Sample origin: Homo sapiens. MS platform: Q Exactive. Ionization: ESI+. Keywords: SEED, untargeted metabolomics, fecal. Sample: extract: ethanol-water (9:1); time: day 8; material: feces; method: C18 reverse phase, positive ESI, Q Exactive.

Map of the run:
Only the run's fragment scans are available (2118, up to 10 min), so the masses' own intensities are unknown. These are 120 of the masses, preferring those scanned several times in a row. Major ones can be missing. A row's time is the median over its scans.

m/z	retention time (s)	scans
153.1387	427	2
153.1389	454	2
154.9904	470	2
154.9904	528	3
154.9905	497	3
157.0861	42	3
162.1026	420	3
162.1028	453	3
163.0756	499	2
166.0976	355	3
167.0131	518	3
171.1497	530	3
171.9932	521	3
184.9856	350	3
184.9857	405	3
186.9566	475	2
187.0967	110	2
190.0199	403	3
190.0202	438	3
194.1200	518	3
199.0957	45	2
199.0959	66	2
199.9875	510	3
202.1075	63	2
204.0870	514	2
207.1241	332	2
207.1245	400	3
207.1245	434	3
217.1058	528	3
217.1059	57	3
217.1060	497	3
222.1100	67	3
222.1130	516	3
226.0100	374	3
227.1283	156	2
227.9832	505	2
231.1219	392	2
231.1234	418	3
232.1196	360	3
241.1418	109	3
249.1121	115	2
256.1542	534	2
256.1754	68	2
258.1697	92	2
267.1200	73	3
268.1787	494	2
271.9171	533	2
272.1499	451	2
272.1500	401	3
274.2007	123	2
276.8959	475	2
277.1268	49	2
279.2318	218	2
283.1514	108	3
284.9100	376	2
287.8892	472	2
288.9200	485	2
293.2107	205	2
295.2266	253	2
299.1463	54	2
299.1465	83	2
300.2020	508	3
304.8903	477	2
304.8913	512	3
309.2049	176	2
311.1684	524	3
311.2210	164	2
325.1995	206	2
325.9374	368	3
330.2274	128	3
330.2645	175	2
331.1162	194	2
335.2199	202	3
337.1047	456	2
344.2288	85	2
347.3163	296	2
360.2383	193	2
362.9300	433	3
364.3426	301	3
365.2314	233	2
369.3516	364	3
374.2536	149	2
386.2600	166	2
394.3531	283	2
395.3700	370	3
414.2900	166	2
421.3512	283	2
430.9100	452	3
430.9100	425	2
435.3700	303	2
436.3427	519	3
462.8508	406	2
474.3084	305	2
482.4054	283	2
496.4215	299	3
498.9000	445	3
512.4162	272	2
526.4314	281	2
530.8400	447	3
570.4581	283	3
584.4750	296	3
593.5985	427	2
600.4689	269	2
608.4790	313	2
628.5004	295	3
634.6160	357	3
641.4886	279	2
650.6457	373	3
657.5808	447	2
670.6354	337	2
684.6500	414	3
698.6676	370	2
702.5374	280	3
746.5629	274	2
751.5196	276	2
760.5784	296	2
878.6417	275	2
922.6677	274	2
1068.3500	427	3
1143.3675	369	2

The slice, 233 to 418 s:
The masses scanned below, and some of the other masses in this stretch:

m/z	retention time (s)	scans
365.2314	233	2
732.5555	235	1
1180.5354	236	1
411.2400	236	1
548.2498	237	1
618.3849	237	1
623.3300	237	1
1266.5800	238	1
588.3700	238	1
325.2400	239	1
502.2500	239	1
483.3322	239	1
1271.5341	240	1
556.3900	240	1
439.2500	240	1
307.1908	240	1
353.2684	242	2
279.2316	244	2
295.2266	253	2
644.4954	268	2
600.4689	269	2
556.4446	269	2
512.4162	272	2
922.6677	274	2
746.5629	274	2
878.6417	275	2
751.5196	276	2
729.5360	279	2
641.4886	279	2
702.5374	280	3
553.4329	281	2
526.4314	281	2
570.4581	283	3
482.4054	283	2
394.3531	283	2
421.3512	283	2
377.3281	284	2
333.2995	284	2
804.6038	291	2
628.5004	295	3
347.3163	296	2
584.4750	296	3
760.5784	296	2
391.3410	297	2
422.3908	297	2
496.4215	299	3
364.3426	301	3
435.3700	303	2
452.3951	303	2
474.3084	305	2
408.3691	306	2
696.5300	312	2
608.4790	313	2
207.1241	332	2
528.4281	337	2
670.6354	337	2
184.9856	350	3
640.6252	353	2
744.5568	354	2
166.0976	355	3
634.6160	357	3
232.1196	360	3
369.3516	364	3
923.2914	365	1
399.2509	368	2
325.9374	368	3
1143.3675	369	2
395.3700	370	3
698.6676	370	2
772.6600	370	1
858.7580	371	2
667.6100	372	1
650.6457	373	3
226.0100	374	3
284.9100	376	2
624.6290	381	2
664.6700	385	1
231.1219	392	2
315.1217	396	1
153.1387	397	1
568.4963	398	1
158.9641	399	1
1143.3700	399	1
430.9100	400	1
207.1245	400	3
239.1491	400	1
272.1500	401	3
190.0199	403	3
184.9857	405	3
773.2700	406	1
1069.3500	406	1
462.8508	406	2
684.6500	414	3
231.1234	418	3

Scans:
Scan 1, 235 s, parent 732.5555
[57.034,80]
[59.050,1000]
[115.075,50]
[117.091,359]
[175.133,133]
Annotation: Candidate ion formulas, none certain: C40H79NO8P+, score 0.45. Fragments with one fitting formula: 59.050 C3H7O+, 57.034 C3H5O+.

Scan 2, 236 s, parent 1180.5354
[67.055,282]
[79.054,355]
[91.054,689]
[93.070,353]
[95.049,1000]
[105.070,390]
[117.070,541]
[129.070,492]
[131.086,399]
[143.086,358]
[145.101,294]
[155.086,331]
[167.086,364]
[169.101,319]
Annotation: Fragments with one fitting formula: 169.101 C13H13+, 155.086 C12H11+, 145.101 C11H13+, 143.086 C11H11+, 131.086 C10H11+, 129.070 C10H9+, 117.070 C9H9+, 105.070 C8H9+, 93.070 C7H9+, 91.054 C7H7+, 79.054 C6H7+, 67.055 C5H7+.

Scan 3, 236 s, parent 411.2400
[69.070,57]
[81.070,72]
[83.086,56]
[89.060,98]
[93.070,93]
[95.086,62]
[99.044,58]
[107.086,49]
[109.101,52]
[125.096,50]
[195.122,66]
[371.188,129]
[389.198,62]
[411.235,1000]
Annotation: Fragments with one fitting formula: 109.101 C8H13+, 107.086 C8H11+, 95.086 C7H11+, 93.070 C7H9+, 89.060 C4H9O2+, 83.086 C6H11+, 81.070 C6H9+, 69.070 C5H9+.

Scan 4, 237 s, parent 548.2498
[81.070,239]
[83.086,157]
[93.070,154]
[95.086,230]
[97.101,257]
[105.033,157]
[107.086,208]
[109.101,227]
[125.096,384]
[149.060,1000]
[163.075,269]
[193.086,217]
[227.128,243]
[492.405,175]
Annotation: Ion formula probably C28H38NO10+.
Peaks:
  227.128 = C12H19O4+
  193.086 = C11H13O3+
  163.075 = C10H11O2+
  149.060 = C9H9O2+
  125.096 = C8H13O+
  109.101 = C8H13+
  107.086 = C8H11+
  105.033 = C7H5O+
  97.101 = C7H13+
  95.086 = C7H11+
  93.070 = C7H9+
  83.086 = C6H11+
  81.070 = C6H9+

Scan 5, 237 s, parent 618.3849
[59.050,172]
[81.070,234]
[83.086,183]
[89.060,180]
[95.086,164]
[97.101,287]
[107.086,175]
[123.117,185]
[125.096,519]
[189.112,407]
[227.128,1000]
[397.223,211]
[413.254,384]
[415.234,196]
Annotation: Ion formula probably C31H56NO11+.
Peaks:
  415.234 = C21H35O8+
  413.254 = C22H37O7+
  397.223 = C21H33O7+
  227.128 = C12H19O4+
  189.112 = C9H17O4+
  125.096 = C8H13O+
  123.117 = C9H15+
  107.086 = C8H11+
  97.101 = C7H13+
  95.086 = C7H11+
  89.060 = C4H9O2+
  83.086 = C6H11+
  81.070 = C6H9+
  59.050 = C3H7O+

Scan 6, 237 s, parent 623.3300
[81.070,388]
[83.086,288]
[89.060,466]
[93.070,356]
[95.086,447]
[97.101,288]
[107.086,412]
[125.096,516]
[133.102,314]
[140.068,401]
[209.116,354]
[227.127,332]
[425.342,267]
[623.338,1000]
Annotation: Fragments with one fitting formula: 133.102 C10H13+, 107.086 C8H11+, 97.101 C7H13+, 95.086 C7H11+, 93.070 C7H9+, 89.060 C4H9O2+, 83.086 C6H11+, 81.070 C6H9+.

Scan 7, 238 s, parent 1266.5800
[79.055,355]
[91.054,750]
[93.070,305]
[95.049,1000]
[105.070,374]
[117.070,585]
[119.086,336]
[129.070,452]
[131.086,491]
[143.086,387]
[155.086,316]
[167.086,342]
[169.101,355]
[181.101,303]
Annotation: Fragments with one fitting formula: 169.101 C13H13+, 155.086 C12H11+, 143.086 C11H11+, 131.086 C10H11+, 129.070 C10H9+, 119.086 C9H11+, 117.070 C9H9+, 105.070 C8H9+, 93.070 C7H9+, 91.054 C7H7+, 79.055 C6H7+.

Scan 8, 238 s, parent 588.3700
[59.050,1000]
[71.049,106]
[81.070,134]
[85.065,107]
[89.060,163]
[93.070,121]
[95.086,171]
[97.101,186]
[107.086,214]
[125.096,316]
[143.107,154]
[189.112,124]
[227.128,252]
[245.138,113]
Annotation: Ion C30H54NO10+, likely [M+NH4]+ of C30H50O10; structure open.
Peaks:
  245.138 = C12H21O5+
  227.128 = C12H19O4+
  189.112 = C9H17O4+
  143.107 = C8H15O2+
  125.096 = C8H13O+
  107.086 = C8H11+
  97.101 = C7H13+
  95.086 = C7H11+
  93.070 = C7H9+
  89.060 = C4H9O2+
  85.065 = C5H9O+
  81.070 = C6H9+
  71.049 = C4H7O+
  59.050 = C3H7O+

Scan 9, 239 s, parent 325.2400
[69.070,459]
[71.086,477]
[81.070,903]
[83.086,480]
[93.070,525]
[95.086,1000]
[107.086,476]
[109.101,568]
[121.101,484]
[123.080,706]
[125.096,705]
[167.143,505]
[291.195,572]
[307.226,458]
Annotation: Ion formula probably C19H33O4+.
Peaks:
  307.226 = C19H31O3+ (loss of H2O)
  291.195 = C18H27O3+
  167.143 = C11H19O+
  125.096 = C8H13O+
  123.080 = C8H11O+
  121.101 = C9H13+
  109.101 = C8H13+
  107.086 = C8H11+
  95.086 = C7H11+
  93.070 = C7H9+
  83.086 = C6H11+
  81.070 = C6H9+
  71.086 = C5H11+
  69.070 = C5H9+

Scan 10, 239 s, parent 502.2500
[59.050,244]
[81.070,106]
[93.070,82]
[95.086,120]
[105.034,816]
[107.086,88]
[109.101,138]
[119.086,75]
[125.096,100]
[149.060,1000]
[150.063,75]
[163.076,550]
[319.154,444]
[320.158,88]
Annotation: Fragments with one fitting formula: 119.086 C9H11+, 109.101 C8H13+, 107.086 C8H11+, 95.086 C7H11+, 93.070 C7H9+, 81.070 C6H9+, 59.050 C3H7O+.

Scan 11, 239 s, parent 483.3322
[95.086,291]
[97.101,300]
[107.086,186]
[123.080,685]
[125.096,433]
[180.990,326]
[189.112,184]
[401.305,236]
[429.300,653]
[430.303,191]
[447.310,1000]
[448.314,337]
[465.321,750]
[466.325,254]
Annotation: Ion formula C27H47O7+; adduct and structure open. This scan alone may not settle the call.
Peaks:
  465.321 = C27H45O6+ (loss of H2O)
  447.310 = C27H43O5+ (loss of 2 H2O)
  429.300 = C27H41O4+ (loss of 3 H2O)
  401.305 = C26H41O3+
  189.112 = C9H17O4+
  125.096 = C8H13O+
  123.080 = C8H11O+
  107.086 = C8H11+
  97.101 = C7H13+
  95.086 = C7H11+

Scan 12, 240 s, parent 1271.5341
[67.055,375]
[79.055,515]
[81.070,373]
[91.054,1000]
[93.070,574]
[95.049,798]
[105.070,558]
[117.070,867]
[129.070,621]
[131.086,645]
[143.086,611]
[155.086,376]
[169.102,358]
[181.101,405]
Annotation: Fragments with one fitting formula: 169.102 C13H13+, 155.086 C12H11+, 143.086 C11H11+, 131.086 C10H11+, 129.070 C10H9+, 117.070 C9H9+, 105.070 C8H9+, 93.070 C7H9+, 91.054 C7H7+, 81.070 C6H9+, 79.055 C6H7+, 67.055 C5H7+.

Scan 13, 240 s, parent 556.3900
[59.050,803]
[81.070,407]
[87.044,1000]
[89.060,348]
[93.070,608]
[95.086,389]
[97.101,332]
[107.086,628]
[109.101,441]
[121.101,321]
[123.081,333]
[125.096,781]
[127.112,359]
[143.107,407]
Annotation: Fragments with one fitting formula: 121.101 C9H13+, 109.101 C8H13+, 107.086 C8H11+, 97.101 C7H13+, 95.086 C7H11+, 93.070 C7H9+, 89.060 C4H9O2+, 87.044 C4H7O2+, 81.070 C6H9+, 59.050 C3H7O+.

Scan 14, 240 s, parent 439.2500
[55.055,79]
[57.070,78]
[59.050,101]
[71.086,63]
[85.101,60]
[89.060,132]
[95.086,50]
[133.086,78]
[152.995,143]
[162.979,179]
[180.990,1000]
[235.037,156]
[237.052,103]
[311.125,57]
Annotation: Fragments with one fitting formula: 95.086 C7H11+, 89.060 C4H9O2+, 85.101 C6H13+, 71.086 C5H11+, 59.050 C3H7O+, 57.070 C4H9+, 55.055 C4H7+.

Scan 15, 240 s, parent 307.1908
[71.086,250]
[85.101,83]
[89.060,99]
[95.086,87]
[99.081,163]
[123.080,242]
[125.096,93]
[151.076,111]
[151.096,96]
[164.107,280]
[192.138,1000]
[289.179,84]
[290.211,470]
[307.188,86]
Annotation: Ion formula C18H27O4+; adduct and structure open. This scan alone may not settle the call. Some main peaks are unassigned, so the spectrum may be mixed.

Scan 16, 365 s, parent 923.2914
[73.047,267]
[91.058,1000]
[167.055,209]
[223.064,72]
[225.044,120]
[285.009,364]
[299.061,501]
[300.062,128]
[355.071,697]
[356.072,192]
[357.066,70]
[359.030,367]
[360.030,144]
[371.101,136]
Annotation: Likely siloxane background ion.

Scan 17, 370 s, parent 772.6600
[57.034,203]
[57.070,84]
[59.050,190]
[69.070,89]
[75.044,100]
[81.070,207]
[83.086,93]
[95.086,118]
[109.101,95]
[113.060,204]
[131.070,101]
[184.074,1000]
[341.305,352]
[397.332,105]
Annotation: Fragments with one fitting formula: 109.101 C8H13+, 95.086 C7H11+, 83.086 C6H11+, 81.070 C6H9+, 75.044 C3H7O2+, 69.070 C5H9+, 59.050 C3H7O+, 57.070 C4H9+, 57.034 C3H5O+.

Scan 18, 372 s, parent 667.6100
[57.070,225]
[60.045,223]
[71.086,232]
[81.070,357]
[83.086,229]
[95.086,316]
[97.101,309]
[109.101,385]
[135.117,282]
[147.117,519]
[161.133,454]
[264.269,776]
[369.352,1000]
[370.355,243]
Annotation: Candidate ion formulas, none certain: C44H79N2O2+, score 0.18. Fragments with one fitting formula: 161.133 C12H17+, 147.117 C11H15+, 135.117 C10H15+, 109.101 C8H13+, 97.101 C7H13+, 95.086 C7H11+, 83.086 C6H11+, 81.070 C6H9+, 71.086 C5H11+, 60.045 C2H6NO+, 57.070 C4H9+.

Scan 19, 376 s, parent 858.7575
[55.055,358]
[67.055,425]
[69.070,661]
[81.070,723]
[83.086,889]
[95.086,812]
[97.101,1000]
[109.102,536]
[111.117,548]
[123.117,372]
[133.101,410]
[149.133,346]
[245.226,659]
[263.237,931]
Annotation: Ion formula probably C54H100NO6+.
Peaks:
  263.237 = C18H31O+
  245.226 = C18H29+
  149.133 = C11H17+
  133.101 = C10H13+
  123.117 = C9H15+
  111.117 = C8H15+
  109.102 = C8H13+
  97.101 = C7H13+
  95.086 = C7H11+
  83.086 = C6H11+
  81.070 = C6H9+
  69.070 = C5H9+
  67.055 = C5H7+
  55.055 = C4H7+

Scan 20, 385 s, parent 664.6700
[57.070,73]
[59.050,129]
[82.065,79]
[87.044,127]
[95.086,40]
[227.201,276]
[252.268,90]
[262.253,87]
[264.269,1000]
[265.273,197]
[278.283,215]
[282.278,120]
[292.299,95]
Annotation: Fragments with one fitting formula: 87.044 C4H7O2+, 82.065 C5H8N+, 59.050 C3H7O+, 57.070 C4H9+.

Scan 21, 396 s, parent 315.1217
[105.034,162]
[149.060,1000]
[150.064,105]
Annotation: [M+H]+ of C18H18O5, probably Diethylene glycol dibenzoate, O=C(OCCOCCOC(=O)c1ccccc1)c1ccccc1.
Structure candidates for C18H18O5 [M+H]+, most likely first:
  Diethylene glycol dibenzoate, O=C(OCCOCCOC(=O)c1ccccc1)c1ccccc1 84%
  something else 16%
Peaks:
  149.060 = C9H9O2+ (*CCOC(=O)c1ccccc1)
  105.034 = C7H5O+ benzoyl

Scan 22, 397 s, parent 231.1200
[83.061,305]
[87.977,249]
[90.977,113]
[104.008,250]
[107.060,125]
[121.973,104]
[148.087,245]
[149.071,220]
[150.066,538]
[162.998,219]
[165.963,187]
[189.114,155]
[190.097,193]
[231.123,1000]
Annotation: Fragments with one fitting formula: 107.060 C6H7N2+, 83.061 C4H7N2+.

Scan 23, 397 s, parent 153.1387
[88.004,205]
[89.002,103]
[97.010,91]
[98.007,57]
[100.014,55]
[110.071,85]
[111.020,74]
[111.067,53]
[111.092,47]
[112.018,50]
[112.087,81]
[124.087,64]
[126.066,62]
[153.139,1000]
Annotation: Ion formula probably C9H17N2+. This scan alone may not settle the call.

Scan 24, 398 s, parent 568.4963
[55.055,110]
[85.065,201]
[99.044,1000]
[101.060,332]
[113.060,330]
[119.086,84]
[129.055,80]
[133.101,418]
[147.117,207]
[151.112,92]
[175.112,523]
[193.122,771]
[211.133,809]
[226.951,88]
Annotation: Candidate ion formulas, none certain: C34H66NO5+, score 0.38. Fragments with one fitting formula: 147.117 C11H15+, 133.101 C10H13+, 119.086 C9H11+, 55.055 C4H7+.

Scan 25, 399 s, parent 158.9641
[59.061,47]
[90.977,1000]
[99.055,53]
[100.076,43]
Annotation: Likely salt cluster ion.

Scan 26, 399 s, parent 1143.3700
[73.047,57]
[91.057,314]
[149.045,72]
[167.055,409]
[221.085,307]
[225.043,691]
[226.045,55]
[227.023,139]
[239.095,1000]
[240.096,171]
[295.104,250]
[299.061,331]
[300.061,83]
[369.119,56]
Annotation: Likely siloxane background ion.

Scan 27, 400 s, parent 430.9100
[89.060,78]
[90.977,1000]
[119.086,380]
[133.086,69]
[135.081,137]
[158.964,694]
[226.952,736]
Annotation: Likely salt cluster ion.

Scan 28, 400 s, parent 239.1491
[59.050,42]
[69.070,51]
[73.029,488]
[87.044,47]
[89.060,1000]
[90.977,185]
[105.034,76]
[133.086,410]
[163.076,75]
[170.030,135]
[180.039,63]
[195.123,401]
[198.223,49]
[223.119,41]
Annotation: [M+H]+ of C10H22O6, probably pentaethylene glycol, OCCOCCOCCOCCOCCO. Likely class: Organooxygen compounds.
Structure candidates for C10H22O6 [M+H]+, most likely first:
  pentaethylene glycol, OCCOCCOCCOCCOCCO 85%
  something else 15%
Peaks:
  223.119 = C9H19O6+ (loss of CH4)
  195.123 = C8H19O5+ (loss of C2H4O)
  133.086 = C6H13O3+ (*CCOCCOCCO)
  105.034 = C7H5O+
  89.060 = C4H9O2+ (*CCOCCO)
  87.044 = C4H7O2+
  73.029 = C3H5O2+
  69.070 = C5H9+
  59.050 = C3H7O+

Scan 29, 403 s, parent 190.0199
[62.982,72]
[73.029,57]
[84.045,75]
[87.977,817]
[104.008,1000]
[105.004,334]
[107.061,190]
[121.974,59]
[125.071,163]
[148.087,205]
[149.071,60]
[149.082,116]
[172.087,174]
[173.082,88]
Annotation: Not annotated.

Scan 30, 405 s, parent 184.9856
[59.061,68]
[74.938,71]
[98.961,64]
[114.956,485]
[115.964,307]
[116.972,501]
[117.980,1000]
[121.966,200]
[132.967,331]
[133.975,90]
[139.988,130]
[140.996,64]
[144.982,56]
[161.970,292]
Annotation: Likely inorganic or metal-containing ion.

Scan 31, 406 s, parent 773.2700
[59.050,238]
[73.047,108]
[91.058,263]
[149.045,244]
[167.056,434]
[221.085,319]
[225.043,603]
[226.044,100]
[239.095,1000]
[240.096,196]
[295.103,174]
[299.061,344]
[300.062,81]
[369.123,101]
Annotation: Likely siloxane background ion.

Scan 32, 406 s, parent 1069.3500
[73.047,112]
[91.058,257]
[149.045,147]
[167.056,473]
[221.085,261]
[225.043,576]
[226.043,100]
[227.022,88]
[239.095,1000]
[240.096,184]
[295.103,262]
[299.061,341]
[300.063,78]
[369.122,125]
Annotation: Likely siloxane background ion.

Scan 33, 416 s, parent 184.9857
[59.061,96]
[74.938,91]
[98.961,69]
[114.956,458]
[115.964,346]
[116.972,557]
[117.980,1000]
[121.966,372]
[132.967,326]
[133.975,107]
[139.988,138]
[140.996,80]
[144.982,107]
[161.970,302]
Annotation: Likely inorganic or metal-containing ion.

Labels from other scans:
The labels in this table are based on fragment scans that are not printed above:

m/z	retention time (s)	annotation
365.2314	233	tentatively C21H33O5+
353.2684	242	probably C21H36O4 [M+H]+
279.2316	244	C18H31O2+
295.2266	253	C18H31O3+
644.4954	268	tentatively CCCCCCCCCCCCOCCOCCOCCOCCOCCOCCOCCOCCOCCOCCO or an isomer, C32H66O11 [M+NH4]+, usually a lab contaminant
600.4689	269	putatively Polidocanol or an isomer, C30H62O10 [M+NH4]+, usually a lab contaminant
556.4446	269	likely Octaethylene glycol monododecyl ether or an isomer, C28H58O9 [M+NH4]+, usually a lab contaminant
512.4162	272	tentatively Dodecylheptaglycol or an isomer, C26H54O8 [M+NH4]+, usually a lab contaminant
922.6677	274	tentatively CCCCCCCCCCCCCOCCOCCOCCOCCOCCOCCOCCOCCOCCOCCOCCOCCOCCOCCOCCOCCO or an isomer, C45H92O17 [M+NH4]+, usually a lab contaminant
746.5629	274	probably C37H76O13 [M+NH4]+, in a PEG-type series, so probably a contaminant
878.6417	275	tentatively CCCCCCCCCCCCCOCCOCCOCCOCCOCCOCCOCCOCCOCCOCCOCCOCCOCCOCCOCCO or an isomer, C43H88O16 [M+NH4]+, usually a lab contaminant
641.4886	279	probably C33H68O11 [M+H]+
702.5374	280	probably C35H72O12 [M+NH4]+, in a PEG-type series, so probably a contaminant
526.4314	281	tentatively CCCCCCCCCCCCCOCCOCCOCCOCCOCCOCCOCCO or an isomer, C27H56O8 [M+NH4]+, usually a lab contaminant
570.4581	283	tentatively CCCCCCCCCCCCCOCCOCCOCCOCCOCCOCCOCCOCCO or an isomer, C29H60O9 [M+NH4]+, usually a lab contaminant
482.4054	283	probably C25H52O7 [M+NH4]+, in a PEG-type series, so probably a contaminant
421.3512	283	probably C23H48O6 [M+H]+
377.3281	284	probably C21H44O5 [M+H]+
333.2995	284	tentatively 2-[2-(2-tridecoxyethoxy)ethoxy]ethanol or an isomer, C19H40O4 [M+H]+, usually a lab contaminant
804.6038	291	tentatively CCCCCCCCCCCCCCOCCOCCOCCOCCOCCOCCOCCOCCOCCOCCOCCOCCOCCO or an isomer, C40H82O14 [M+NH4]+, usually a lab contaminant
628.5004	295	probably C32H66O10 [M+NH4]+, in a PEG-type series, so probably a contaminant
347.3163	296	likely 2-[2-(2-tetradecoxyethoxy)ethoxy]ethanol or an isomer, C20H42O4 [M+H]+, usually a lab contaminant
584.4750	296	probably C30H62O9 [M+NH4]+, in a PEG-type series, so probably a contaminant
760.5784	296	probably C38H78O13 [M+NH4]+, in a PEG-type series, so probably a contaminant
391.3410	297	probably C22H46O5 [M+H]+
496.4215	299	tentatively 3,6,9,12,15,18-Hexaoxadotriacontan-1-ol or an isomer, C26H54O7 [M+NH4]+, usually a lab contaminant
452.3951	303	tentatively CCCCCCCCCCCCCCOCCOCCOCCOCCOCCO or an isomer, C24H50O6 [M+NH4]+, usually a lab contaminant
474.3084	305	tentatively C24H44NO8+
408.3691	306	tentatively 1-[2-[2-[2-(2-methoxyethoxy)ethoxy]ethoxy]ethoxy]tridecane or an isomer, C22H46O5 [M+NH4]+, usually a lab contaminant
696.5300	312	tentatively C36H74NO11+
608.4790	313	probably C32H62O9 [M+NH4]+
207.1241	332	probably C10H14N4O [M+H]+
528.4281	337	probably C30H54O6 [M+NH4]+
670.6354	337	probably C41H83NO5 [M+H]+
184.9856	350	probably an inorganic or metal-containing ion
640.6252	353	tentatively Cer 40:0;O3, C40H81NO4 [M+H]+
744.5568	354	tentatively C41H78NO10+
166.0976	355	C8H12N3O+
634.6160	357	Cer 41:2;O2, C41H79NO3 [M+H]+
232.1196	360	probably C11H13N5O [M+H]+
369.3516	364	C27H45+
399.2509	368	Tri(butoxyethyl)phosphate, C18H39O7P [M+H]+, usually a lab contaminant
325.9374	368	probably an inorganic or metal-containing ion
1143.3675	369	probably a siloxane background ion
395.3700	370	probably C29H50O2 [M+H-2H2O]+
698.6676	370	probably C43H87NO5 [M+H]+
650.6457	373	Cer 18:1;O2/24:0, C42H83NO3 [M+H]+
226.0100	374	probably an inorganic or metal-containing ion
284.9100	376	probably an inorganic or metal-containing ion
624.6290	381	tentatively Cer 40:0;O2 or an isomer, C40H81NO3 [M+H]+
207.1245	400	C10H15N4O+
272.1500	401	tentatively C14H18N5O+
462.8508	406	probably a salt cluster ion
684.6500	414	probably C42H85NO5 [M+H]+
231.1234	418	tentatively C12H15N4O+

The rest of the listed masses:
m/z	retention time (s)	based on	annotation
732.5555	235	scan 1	unlabelled
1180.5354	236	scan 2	unlabelled
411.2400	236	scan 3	unlabelled
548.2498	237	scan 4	tentatively C28H38NO10+
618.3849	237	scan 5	tentatively C31H56NO11+
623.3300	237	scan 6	unlabelled
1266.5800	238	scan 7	unlabelled
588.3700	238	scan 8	probably C30H50O10 [M+NH4]+
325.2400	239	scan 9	tentatively C19H33O4+
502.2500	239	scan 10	unlabelled
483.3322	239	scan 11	probably C27H47O7+
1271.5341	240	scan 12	unlabelled
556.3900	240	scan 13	unlabelled
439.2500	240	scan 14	unlabelled
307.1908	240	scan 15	probably C18H27O4+ (the spectrum may be mixed)
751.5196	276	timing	probably [M+Na]+ of the molecule that gives 746.5629 (C37H76O13), in a PEG-type series, so probably a contaminant
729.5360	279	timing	probably [M+H]+ of the molecule that gives 746.5629 (C37H76O13), in a PEG-type series, so probably a contaminant
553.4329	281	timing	probably [M+H]+ of the molecule that gives 570.4581 (tentatively CCCCCCCCCCCCCOCCOCCOCCOCCOCCOCCOCCOCCO or an isomer), usually a lab contaminant
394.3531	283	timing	probably [M+NH4]+ of the molecule that gives 377.3281 (C21H44O5)
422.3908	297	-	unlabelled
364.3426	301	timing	probably [M+NH4]+ of the molecule that gives 347.3163 (likely 2-[2-(2-tetradecoxyethoxy)ethoxy]ethanol or an isomer), usually a lab contaminant
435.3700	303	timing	probably [M+H]+ of the molecule that gives 452.3951 (tentatively CCCCCCCCCCCCCCOCCOCCOCCOCCOCCO or an isomer), usually a lab contaminant
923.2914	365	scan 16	probably a siloxane background ion
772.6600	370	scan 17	unlabelled
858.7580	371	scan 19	tentatively C54H100NO6+
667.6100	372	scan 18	unlabelled
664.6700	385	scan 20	unlabelled
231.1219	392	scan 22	unlabelled
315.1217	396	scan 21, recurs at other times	likely Diethylene glycol dibenzoate, C18H18O5 [M+H]+, usually a lab contaminant (perhaps background, or a peak's tail)
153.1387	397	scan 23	tentatively C9H17N2+
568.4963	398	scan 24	unlabelled
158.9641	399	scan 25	probably a salt cluster ion
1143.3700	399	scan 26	probably a siloxane background ion
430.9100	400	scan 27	probably a salt cluster ion
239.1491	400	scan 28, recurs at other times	likely pentaethylene glycol, C10H22O6 [M+H]+, usually a lab contaminant (perhaps background, or a peak's tail)
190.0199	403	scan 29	unlabelled
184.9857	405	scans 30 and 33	probably an inorganic or metal-containing ion
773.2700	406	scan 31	probably a siloxane background ion
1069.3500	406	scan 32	probably a siloxane background ion

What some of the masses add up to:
- At 274 s, 3 masses probably come from one molecule, C37H76O13, in a PEG-type series, so probably a contaminant: 746.5629 [M+NH4]+, 729.5360 [M+H]+ and 751.5196 [M+Na]+.
- At 283 s, 2 masses probably come from one molecule, tentatively CCCCCCCCCCCCCOCCOCCOCCOCCOCCOCCOCCOCCO or an isomer (C29H60O9), usually a lab contaminant: 570.4581 [M+NH4]+ and 553.4329 [M+H]+.
- At 284 s, 2 masses probably come from one molecule, C21H44O5: 377.3281 [M+H]+ and 394.3531 [M+NH4]+.
- At 296 s, 2 masses probably come from one molecule, likely 2-[2-(2-tetradecoxyethoxy)ethoxy]ethanol or an isomer (C20H42O4), usually a lab contaminant: 347.3163 [M+H]+ and 364.3426 [M+NH4]+.
- At 303 s, 2 masses probably come from one molecule, tentatively CCCCCCCCCCCCCCOCCOCCOCCOCCOCCO or an isomer (C24H50O6), usually a lab contaminant: 452.3951 [M+NH4]+ and 435.3700 [M+H]+.